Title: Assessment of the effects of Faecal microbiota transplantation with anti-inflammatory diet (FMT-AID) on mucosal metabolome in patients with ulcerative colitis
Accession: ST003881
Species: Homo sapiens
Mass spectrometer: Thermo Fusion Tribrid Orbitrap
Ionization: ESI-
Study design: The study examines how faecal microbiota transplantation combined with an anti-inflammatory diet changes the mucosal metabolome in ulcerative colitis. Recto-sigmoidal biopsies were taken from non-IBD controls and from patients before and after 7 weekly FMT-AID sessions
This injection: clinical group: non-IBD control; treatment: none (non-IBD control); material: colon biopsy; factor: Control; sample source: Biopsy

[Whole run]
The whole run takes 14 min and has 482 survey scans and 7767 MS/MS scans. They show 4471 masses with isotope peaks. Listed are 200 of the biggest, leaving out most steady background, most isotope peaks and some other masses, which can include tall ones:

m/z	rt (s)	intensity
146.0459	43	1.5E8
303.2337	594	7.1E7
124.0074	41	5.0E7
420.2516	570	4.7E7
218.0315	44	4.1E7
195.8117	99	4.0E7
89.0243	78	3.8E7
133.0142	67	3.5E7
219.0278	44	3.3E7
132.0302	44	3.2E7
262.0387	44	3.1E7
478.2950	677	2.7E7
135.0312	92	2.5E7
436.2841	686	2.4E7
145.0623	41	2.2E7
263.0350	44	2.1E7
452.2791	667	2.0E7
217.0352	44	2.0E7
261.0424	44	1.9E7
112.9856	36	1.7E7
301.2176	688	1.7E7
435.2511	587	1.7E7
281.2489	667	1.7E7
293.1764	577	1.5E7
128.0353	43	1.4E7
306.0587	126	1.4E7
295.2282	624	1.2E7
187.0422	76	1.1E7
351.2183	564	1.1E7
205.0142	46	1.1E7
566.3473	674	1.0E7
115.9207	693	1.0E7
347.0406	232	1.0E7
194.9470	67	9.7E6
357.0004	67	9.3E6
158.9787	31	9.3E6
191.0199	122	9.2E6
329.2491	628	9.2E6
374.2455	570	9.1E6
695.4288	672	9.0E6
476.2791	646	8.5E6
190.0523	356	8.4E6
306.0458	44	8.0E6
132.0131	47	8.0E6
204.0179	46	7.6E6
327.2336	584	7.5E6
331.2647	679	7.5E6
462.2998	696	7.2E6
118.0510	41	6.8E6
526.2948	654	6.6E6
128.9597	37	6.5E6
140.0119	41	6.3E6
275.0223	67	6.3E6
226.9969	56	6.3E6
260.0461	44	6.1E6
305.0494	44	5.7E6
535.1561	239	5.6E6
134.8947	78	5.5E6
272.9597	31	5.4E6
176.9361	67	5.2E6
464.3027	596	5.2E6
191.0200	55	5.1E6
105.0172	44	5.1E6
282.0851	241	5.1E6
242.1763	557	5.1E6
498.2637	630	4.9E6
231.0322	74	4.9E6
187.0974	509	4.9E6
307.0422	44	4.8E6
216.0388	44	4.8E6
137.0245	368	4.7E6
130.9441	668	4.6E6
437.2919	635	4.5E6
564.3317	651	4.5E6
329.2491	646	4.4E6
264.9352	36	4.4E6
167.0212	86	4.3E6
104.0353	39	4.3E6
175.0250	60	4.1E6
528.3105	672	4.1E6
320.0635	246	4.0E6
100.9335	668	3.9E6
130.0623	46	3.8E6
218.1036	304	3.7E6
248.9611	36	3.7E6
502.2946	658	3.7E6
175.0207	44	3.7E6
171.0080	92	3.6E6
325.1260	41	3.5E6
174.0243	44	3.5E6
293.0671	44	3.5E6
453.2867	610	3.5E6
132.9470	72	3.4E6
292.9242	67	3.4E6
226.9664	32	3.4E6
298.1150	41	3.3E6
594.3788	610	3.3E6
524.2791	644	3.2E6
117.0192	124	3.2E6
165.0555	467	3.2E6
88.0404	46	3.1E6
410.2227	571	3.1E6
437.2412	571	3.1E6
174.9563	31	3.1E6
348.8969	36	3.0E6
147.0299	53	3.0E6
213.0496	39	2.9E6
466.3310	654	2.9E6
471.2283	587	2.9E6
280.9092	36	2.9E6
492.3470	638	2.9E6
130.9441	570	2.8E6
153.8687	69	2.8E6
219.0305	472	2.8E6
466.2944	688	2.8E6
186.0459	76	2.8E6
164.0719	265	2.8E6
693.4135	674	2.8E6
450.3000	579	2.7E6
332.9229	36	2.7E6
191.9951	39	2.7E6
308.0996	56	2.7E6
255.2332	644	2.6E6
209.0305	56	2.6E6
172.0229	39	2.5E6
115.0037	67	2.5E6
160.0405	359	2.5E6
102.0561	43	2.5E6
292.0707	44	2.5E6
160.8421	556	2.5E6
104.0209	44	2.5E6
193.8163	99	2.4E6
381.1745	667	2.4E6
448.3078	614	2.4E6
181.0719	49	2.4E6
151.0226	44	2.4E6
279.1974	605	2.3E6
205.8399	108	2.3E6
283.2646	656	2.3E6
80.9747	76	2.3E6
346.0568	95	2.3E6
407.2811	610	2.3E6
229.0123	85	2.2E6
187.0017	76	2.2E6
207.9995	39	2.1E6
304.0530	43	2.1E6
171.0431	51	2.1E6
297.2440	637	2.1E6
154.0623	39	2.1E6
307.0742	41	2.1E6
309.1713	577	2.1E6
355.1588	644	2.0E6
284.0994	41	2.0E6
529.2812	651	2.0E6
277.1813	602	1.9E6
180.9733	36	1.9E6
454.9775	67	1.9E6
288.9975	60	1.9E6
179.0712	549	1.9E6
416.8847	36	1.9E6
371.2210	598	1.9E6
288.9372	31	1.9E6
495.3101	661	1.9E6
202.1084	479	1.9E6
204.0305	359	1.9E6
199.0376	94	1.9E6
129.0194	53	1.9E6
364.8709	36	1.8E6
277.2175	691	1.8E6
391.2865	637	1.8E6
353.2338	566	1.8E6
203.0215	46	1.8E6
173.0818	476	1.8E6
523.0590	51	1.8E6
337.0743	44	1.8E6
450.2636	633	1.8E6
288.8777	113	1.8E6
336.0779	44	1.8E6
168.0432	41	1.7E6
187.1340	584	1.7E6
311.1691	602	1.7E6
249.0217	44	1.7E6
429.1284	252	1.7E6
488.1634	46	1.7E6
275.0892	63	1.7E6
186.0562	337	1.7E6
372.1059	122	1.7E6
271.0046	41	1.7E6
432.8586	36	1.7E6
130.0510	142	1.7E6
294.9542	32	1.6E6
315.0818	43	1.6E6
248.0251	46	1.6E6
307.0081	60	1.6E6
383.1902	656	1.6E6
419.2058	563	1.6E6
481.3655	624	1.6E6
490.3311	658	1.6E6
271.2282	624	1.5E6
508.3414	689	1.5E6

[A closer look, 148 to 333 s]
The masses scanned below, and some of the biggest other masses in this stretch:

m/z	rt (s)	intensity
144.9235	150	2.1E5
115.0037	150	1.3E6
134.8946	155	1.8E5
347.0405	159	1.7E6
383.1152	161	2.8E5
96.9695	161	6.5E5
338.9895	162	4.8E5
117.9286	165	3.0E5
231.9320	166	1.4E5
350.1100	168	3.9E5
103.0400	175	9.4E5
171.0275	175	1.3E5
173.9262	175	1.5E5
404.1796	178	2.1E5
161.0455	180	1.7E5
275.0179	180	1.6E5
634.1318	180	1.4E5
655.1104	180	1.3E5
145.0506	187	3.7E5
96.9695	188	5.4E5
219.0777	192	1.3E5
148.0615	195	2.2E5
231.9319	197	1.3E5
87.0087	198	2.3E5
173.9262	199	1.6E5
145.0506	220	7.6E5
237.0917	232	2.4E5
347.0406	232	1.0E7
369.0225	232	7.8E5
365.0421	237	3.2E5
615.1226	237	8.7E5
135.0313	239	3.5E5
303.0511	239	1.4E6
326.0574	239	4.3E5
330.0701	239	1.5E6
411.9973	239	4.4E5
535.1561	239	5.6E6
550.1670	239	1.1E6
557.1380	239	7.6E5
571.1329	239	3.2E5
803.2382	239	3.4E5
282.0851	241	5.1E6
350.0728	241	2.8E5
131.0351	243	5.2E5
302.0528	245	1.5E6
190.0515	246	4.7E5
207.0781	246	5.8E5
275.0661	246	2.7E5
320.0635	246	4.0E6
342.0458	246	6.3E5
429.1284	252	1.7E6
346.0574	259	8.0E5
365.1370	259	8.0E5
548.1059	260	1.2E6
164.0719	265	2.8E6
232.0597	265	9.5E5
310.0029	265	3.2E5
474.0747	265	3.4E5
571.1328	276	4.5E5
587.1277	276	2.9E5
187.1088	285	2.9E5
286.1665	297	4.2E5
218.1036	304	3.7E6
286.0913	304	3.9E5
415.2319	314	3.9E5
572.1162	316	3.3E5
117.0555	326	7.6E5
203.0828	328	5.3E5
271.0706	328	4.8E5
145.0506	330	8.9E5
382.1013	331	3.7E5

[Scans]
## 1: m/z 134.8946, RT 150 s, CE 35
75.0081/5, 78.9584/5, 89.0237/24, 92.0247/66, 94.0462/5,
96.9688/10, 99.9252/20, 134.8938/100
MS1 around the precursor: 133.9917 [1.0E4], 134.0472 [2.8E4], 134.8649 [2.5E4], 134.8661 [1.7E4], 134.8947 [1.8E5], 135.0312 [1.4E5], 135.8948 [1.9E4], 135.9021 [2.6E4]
No confident formula. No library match. The spectrum may be mixed.

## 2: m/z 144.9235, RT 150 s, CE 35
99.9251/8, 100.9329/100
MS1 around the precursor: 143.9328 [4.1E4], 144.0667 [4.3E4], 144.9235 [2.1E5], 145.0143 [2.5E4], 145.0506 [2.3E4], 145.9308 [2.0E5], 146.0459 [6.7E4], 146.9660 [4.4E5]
Reads as inorganic or metal-containing ion.

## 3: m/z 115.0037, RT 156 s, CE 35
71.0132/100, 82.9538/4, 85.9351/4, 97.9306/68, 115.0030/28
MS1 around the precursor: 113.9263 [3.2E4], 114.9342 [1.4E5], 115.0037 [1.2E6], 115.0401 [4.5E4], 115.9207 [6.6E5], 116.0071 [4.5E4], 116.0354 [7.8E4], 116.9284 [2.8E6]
The ion is C4H3O4-. Possibly formed in the source.

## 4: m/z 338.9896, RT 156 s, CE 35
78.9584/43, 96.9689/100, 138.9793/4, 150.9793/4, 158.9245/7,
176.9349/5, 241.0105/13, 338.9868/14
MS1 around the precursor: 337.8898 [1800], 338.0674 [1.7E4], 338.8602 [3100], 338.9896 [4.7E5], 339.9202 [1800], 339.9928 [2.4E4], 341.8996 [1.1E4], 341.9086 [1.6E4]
Likely formula C6H14O12P2 ([M-H]-, ion C6H13O12P2-). Likely class: Organooxygen compounds.

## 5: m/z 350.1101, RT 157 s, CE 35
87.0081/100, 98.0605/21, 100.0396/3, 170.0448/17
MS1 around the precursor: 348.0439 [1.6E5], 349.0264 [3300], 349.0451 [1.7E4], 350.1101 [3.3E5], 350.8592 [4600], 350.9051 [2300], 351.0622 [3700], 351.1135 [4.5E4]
Assigned ions: 170.0448 C7H8NO4-, 98.0605 C5H8NO-, 87.0081 C3H3O3-. Likely formula C13H21NO10 ([M-H]-, ion C13H20NO10-). Likely class: Organooxygen compounds.
Ranked candidates for C13H21NO10 [M-H]-: N-Acetyl-9-O-acetylneuraminic acid, CC(=O)NC1C(O)CC(O)(C(=O)O)OC1C(O)C(O)COC(C)=O (47%); 7-O-Acetyl-N-acetylneuraminic acid, CC(=O)NC1C(O)CC(O)(C(=O)O)OC1C(OC(C)=O)C(O)CO (10%); CC(=O)NC(C(O)CC(=O)C(=O)O)C(O)C(O)C(O)COC(C)=O (5%); CC(=O)NC1C(O)CC(O)(C(=O)O)OC1C(O)C(CO)OC(C)=O (4%); CC(=O)NC1C(OC(C)=O)CC(O)(C(=O)O)OC1C(O)C(O)CO (3%); other (31%)

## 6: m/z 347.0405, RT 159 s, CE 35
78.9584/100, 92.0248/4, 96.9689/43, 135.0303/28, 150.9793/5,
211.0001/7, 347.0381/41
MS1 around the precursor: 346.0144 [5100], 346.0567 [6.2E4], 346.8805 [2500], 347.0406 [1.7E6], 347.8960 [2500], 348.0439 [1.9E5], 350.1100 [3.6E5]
[M-H]-, C10H13N4O8P, O=c1[nH]cnc2c1ncn2C1OC(COP(=O)(O)O)C(O)C1O, Inosine-5'-monophosphate [level 2] No standard was run, so an isomer is possible. Belongs to Purine nucleotides.

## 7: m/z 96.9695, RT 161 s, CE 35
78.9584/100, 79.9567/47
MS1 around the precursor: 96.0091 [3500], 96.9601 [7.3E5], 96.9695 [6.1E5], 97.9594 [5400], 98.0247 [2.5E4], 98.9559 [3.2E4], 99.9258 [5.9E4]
Losses from the precursor: H2O to 78.9584. The ion is H2O4P-. Possibly formed in the source. The spectrum may be mixed.

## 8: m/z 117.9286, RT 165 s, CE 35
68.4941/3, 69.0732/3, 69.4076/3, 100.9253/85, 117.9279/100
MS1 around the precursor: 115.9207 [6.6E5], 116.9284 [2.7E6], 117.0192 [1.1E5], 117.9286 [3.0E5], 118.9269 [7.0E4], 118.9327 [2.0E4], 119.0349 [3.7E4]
Reads as inorganic or metal-containing ion. This scan alone may not settle the call.

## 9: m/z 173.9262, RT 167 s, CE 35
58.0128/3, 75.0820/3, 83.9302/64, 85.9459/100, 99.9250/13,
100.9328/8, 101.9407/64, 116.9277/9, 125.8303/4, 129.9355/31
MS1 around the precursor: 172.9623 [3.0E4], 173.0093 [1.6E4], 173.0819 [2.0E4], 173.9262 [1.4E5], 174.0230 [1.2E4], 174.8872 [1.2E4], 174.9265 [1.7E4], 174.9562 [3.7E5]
Reads as inorganic or metal-containing ion.

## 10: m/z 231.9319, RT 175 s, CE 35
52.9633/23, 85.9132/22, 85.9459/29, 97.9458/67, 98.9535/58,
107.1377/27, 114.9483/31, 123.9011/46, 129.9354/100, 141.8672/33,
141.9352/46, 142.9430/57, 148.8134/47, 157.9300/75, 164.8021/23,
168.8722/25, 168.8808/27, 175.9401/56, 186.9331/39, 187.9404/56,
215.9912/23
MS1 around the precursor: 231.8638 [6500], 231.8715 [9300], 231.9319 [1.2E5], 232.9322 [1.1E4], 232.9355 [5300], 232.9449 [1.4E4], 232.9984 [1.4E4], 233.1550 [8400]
Reads as inorganic or metal-containing ion.

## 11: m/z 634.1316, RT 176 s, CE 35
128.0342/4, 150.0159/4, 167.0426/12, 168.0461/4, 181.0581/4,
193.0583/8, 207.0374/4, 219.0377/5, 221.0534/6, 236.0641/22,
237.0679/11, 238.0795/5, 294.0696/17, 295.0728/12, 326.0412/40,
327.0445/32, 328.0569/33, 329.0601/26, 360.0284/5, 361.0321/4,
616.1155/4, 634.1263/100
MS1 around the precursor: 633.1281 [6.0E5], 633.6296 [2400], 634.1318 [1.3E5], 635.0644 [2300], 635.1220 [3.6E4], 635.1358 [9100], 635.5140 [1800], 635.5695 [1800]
No confident formula. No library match.

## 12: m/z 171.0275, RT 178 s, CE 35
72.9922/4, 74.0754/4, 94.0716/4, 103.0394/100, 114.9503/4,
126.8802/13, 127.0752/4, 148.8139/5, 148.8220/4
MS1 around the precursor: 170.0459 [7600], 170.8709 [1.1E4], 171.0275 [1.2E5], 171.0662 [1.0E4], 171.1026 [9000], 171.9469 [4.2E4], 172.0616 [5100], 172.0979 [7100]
Best ion formula, uncertain: C5H8NaO5-. This ion alone may not settle the call.

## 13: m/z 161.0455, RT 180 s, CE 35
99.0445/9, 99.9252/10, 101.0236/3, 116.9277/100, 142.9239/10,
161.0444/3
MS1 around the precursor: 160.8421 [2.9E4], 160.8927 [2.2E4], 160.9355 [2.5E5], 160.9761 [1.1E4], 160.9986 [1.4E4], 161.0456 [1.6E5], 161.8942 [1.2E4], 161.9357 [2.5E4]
The ion is C6H9O5-. Possibly formed in the source. Some main peaks are unassigned, so the spectrum may be mixed. The spectrum may be mixed.

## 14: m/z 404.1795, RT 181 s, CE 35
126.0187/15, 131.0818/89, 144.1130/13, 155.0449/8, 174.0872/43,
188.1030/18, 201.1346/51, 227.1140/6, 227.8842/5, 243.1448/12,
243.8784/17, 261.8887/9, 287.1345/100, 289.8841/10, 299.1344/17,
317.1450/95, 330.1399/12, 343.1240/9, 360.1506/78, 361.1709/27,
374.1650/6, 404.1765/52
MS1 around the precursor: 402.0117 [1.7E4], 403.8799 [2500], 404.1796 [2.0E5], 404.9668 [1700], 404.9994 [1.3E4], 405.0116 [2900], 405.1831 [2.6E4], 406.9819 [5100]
The ion is C15H26N5O8-. Likely class: Polypeptides.

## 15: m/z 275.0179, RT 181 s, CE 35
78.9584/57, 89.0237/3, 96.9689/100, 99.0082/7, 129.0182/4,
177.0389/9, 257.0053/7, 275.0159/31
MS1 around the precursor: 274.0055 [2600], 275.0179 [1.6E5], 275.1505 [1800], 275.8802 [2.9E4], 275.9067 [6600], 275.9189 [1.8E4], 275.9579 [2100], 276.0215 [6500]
Neutral losses: H2O (water) to 257.0053, H3O4P (phosphoric acid) to 177.0389. Marker ions: 96.9689 dihydrogen phosphate, 78.9584 metaphosphate. C6H13O10P, seen as [M-H]-. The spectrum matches 6-phosphogluconic acid, O=C(O)C(O)C(O)C(O)C(O)COP(=O)(O)O (MSI level 2). No standard was run, so an isomer is possible. Compound class: Organooxygen compounds.

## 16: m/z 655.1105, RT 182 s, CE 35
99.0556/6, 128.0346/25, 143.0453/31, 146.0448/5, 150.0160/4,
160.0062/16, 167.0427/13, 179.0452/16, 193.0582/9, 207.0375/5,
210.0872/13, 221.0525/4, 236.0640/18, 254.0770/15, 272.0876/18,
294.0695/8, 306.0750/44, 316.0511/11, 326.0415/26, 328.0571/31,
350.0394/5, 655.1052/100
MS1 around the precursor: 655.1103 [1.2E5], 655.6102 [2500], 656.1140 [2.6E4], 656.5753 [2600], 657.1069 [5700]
No confident formula. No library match.

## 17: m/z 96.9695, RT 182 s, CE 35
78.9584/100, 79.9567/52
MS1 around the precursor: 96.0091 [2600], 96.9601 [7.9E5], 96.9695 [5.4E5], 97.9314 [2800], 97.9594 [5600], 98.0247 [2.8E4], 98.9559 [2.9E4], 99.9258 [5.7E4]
Losses from the precursor: H2O to 78.9584. The ion is H2O4P-. Possibly formed in the source. The spectrum may be mixed.

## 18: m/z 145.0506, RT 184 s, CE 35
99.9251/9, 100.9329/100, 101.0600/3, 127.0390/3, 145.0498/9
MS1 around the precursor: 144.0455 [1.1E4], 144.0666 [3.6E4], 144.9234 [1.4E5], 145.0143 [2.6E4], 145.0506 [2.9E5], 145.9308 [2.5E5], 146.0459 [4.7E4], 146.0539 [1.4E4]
The ion is C6H9O4-. Some main peaks are unassigned, so the spectrum may be mixed.

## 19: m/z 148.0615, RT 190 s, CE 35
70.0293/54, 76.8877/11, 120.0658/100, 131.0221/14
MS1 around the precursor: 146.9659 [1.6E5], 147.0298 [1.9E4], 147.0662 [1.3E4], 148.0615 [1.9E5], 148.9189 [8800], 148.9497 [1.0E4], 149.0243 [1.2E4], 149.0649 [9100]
Losses from the precursor: CO to 120.0658. Best ion formula, uncertain: C5H10NO4-.

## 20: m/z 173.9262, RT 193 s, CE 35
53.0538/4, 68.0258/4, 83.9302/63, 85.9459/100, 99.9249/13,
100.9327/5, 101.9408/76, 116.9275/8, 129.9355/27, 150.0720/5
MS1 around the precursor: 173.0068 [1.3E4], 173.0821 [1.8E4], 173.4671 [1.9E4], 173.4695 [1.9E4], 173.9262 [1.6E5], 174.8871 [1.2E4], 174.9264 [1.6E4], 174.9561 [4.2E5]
Reads as inorganic or metal-containing ion.

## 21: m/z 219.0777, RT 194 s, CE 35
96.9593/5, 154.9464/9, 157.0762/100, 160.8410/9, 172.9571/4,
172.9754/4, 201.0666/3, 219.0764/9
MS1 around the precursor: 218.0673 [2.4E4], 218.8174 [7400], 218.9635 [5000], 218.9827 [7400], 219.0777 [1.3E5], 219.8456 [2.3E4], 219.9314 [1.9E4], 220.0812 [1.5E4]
Likely formula C11H12N2O3 ([M-H]-, ion C11H11N2O3-). This scan alone may not settle the call.
Ranked candidates for C11H12N2O3 [M-H]-: O=C(O)C1CC2(O)c3ccccc3NC2N1 (27%); Oxindolylalanine, NC(CC1C(=O)Nc2ccccc21)C(=O)O (18%); O=C(O)C1CC2c3ccccc3NOC2N1 (6%); other (49%)

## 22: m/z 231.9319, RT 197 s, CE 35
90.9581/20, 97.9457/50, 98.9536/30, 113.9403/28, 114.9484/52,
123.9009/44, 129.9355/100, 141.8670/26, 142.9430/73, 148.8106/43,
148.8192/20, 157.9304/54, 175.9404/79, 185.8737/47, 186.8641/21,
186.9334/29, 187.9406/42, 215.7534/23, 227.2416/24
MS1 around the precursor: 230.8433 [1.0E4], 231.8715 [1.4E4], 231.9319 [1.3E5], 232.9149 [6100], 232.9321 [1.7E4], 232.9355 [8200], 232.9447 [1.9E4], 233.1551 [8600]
Reads as inorganic or metal-containing ion.

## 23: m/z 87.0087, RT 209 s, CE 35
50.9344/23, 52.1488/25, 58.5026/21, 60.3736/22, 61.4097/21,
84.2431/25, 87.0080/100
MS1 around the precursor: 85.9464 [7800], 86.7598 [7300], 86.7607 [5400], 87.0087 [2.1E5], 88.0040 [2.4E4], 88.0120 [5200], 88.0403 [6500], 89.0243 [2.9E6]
Best ion formula, uncertain: C3H3O3-. This ion alone may not settle the call. Some main peaks are unassigned, so the spectrum may be mixed.

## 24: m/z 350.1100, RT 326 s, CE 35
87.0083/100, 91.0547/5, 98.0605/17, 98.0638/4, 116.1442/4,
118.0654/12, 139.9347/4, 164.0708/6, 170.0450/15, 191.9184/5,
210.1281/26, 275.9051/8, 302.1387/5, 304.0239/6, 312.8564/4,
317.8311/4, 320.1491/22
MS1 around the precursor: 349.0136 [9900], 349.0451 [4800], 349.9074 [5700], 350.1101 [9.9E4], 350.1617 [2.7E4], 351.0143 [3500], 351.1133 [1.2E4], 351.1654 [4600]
Fragment formulas: 170.0450 C7H8NO4-, 98.0605 C5H8NO-, 87.0083 C3H3O3-. Likely formula C13H21NO10 ([M-H]-, ion C13H20NO10-). Likely class: Organooxygen compounds.

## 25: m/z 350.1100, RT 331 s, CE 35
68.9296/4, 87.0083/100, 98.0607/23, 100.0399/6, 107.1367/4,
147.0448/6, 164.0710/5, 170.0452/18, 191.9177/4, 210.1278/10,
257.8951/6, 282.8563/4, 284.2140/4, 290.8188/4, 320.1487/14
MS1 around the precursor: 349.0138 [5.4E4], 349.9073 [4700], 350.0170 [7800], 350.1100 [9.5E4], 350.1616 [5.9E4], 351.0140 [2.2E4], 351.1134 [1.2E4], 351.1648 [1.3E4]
Assigned ions: 170.0452 C7H8NO4-, 100.0399 C4H6NO2-, 98.0607 C5H8NO-, 87.0083 C3H3O3-. Likely formula C13H21NO10 ([M-H]-, ion C13H20NO10-). Likely class: Organooxygen compounds.
Ranked candidates for C13H21NO10 [M-H]-: N-Acetyl-9-O-acetylneuraminic acid, CC(=O)NC1C(O)CC(O)(C(=O)O)OC1C(O)C(O)COC(C)=O (47%); 7-O-Acetyl-N-acetylneuraminic acid, CC(=O)NC1C(O)CC(O)(C(=O)O)OC1C(OC(C)=O)C(O)CO (10%); CC(=O)NC(C(O)CC(=O)C(=O)O)C(O)C(O)C(O)COC(C)=O (5%); CC(=O)NC1C(O)CC(O)(C(=O)O)OC1C(O)C(CO)OC(C)=O (4%); CC(=O)NC1C(OC(C)=O)CC(O)(C(=O)O)OC1C(O)C(O)CO (3%); other (31%)

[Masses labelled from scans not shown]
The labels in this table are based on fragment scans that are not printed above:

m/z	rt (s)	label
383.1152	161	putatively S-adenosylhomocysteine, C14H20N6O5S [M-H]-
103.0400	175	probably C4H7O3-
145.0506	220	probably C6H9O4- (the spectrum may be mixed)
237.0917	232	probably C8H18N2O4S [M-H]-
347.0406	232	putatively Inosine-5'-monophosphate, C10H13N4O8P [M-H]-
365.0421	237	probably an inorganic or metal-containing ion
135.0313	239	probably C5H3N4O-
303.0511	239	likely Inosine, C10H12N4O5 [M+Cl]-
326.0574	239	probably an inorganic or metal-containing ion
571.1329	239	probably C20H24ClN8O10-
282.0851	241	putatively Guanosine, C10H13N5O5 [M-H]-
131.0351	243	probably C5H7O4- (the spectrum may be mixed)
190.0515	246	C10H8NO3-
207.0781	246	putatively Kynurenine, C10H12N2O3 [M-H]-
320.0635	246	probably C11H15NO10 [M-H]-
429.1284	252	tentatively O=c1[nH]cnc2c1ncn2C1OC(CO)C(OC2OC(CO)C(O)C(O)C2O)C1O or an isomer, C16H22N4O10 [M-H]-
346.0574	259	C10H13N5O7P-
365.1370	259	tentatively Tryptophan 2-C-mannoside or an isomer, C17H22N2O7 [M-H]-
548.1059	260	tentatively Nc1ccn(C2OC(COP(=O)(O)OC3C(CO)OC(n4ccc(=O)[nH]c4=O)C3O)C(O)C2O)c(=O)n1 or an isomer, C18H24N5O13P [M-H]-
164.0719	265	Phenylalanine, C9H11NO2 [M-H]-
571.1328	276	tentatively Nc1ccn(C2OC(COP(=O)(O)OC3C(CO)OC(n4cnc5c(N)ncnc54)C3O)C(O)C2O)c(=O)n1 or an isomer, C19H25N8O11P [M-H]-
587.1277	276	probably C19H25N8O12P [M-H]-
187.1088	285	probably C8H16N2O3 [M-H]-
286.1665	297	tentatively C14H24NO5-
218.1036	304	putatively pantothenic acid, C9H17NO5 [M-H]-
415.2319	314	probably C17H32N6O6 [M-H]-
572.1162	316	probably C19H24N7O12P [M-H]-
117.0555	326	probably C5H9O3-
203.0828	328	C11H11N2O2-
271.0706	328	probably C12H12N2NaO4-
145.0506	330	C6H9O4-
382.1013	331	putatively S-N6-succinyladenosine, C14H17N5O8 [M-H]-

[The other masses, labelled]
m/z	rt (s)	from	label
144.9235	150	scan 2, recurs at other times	probably an inorganic or metal-containing ion (perhaps background, or a peak's tail)
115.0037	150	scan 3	C4H3O4-
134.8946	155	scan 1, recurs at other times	unknown (perhaps background, or a peak's tail)
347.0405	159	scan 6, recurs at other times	putatively Inosine-5'-monophosphate, C10H13N4O8P [M-H]- (perhaps background, or a peak's tail)
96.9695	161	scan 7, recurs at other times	probably H2O4P- (the spectrum may be mixed) (perhaps background, or a peak's tail)
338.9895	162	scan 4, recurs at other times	probably C6H14O12P2 [M-H]- (perhaps background, or a peak's tail)
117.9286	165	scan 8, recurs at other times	probably an inorganic or metal-containing ion (perhaps background, or a peak's tail)
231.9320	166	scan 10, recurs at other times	probably an inorganic or metal-containing ion (perhaps background, or a peak's tail)
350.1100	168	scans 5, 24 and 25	probably C13H21NO10 [M-H]-
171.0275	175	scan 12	tentatively C5H8NaO5-
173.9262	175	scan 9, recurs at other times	probably an inorganic or metal-containing ion (perhaps background, or a peak's tail)
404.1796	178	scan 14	C15H26N5O8-
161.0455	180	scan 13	probably C6H9O5- (the spectrum may be mixed)
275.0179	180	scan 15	putatively 6-phosphogluconic acid, C6H13O10P [M-H]-
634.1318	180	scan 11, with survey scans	probably an isotope peak of 633.1281
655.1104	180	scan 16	unknown
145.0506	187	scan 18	probably C6H9O4- (the spectrum may be mixed)
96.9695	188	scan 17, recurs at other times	probably H2O4P- (the spectrum may be mixed) (perhaps background, or a peak's tail)
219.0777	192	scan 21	probably C11H12N2O3 [M-H]-
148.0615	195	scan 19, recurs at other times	tentatively C5H10NO4- (perhaps background, or a peak's tail)
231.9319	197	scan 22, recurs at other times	probably an inorganic or metal-containing ion (perhaps background, or a peak's tail)
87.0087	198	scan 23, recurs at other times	tentatively C3H3O3- (the spectrum may be mixed) (perhaps background, or a peak's tail)
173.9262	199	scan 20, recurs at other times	probably an inorganic or metal-containing ion (perhaps background, or a peak's tail)
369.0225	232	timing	probably [M+Na-2H]- of the molecule that gives 347.0406 (putatively Inosine-5'-monophosphate)
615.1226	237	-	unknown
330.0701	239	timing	probably [M+NO3]- of the molecule that gives 303.0511 (likely Inosine)
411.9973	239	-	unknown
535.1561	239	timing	probably [2M-H]- of the molecule that gives 303.0511 (likely Inosine)
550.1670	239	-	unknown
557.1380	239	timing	probably [2M+Na-2H]- of the molecule that gives 303.0511 (likely Inosine)
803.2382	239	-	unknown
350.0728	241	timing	probably [M-H+HCOONa]- of the molecule that gives 282.0851 (putatively Guanosine)
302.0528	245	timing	probably [M-H-H2O]- of the molecule that gives 320.0635 (C11H15NO10)
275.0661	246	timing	probably [M-H+HCOONa]- of the molecule that gives 207.0781 (putatively Kynurenine)
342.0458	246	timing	probably [M+Na-2H]- of the molecule that gives 320.0635 (C11H15NO10)
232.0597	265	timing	probably [M-H+HCOONa]- of the molecule that gives 164.0719 (Phenylalanine)
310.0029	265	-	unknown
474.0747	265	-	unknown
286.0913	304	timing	probably [M-H+HCOONa]- of the molecule that gives 218.1036 (putatively pantothenic acid)

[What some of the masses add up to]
- At 232 s, 2 masses probably come from one molecule, putatively Inosine-5'-monophosphate (C10H13N4O8P): 347.0406 [M-H]- and 369.0225 [M+Na-2H]-.
- At 239 s, 4 masses probably come from one molecule, likely Inosine (C10H12N4O5): 303.0511 [M+Cl]-, 330.0701 [M+NO3]-, 535.1561 [2M-H]- and 557.1380 [2M+Na-2H]-.
- At 241 s, 2 masses probably come from one molecule, putatively Guanosine (C10H13N5O5): 282.0851 [M-H]- and 350.0728 [M-H+HCOONa]-.
- At 246 s, 2 masses probably come from one molecule, putatively Kynurenine (C10H12N2O3): 207.0781 [M-H]- and 275.0661 [M-H+HCOONa]-.
- At 246 s, 3 masses probably come from one molecule, C11H15NO10: 320.0635 [M-H]-, 342.0458 [M+Na-2H]- and 302.0528 [M-H-H2O]-.
- At 265 s, 2 masses probably come from one molecule, Phenylalanine (C9H11NO2): 164.0719 [M-H]- and 232.0597 [M-H+HCOONa]-.
- At 304 s, 2 masses probably come from one molecule, putatively pantothenic acid (C9H17NO5): 218.1036 [M-H]- and 286.0913 [M-H+HCOONa]-.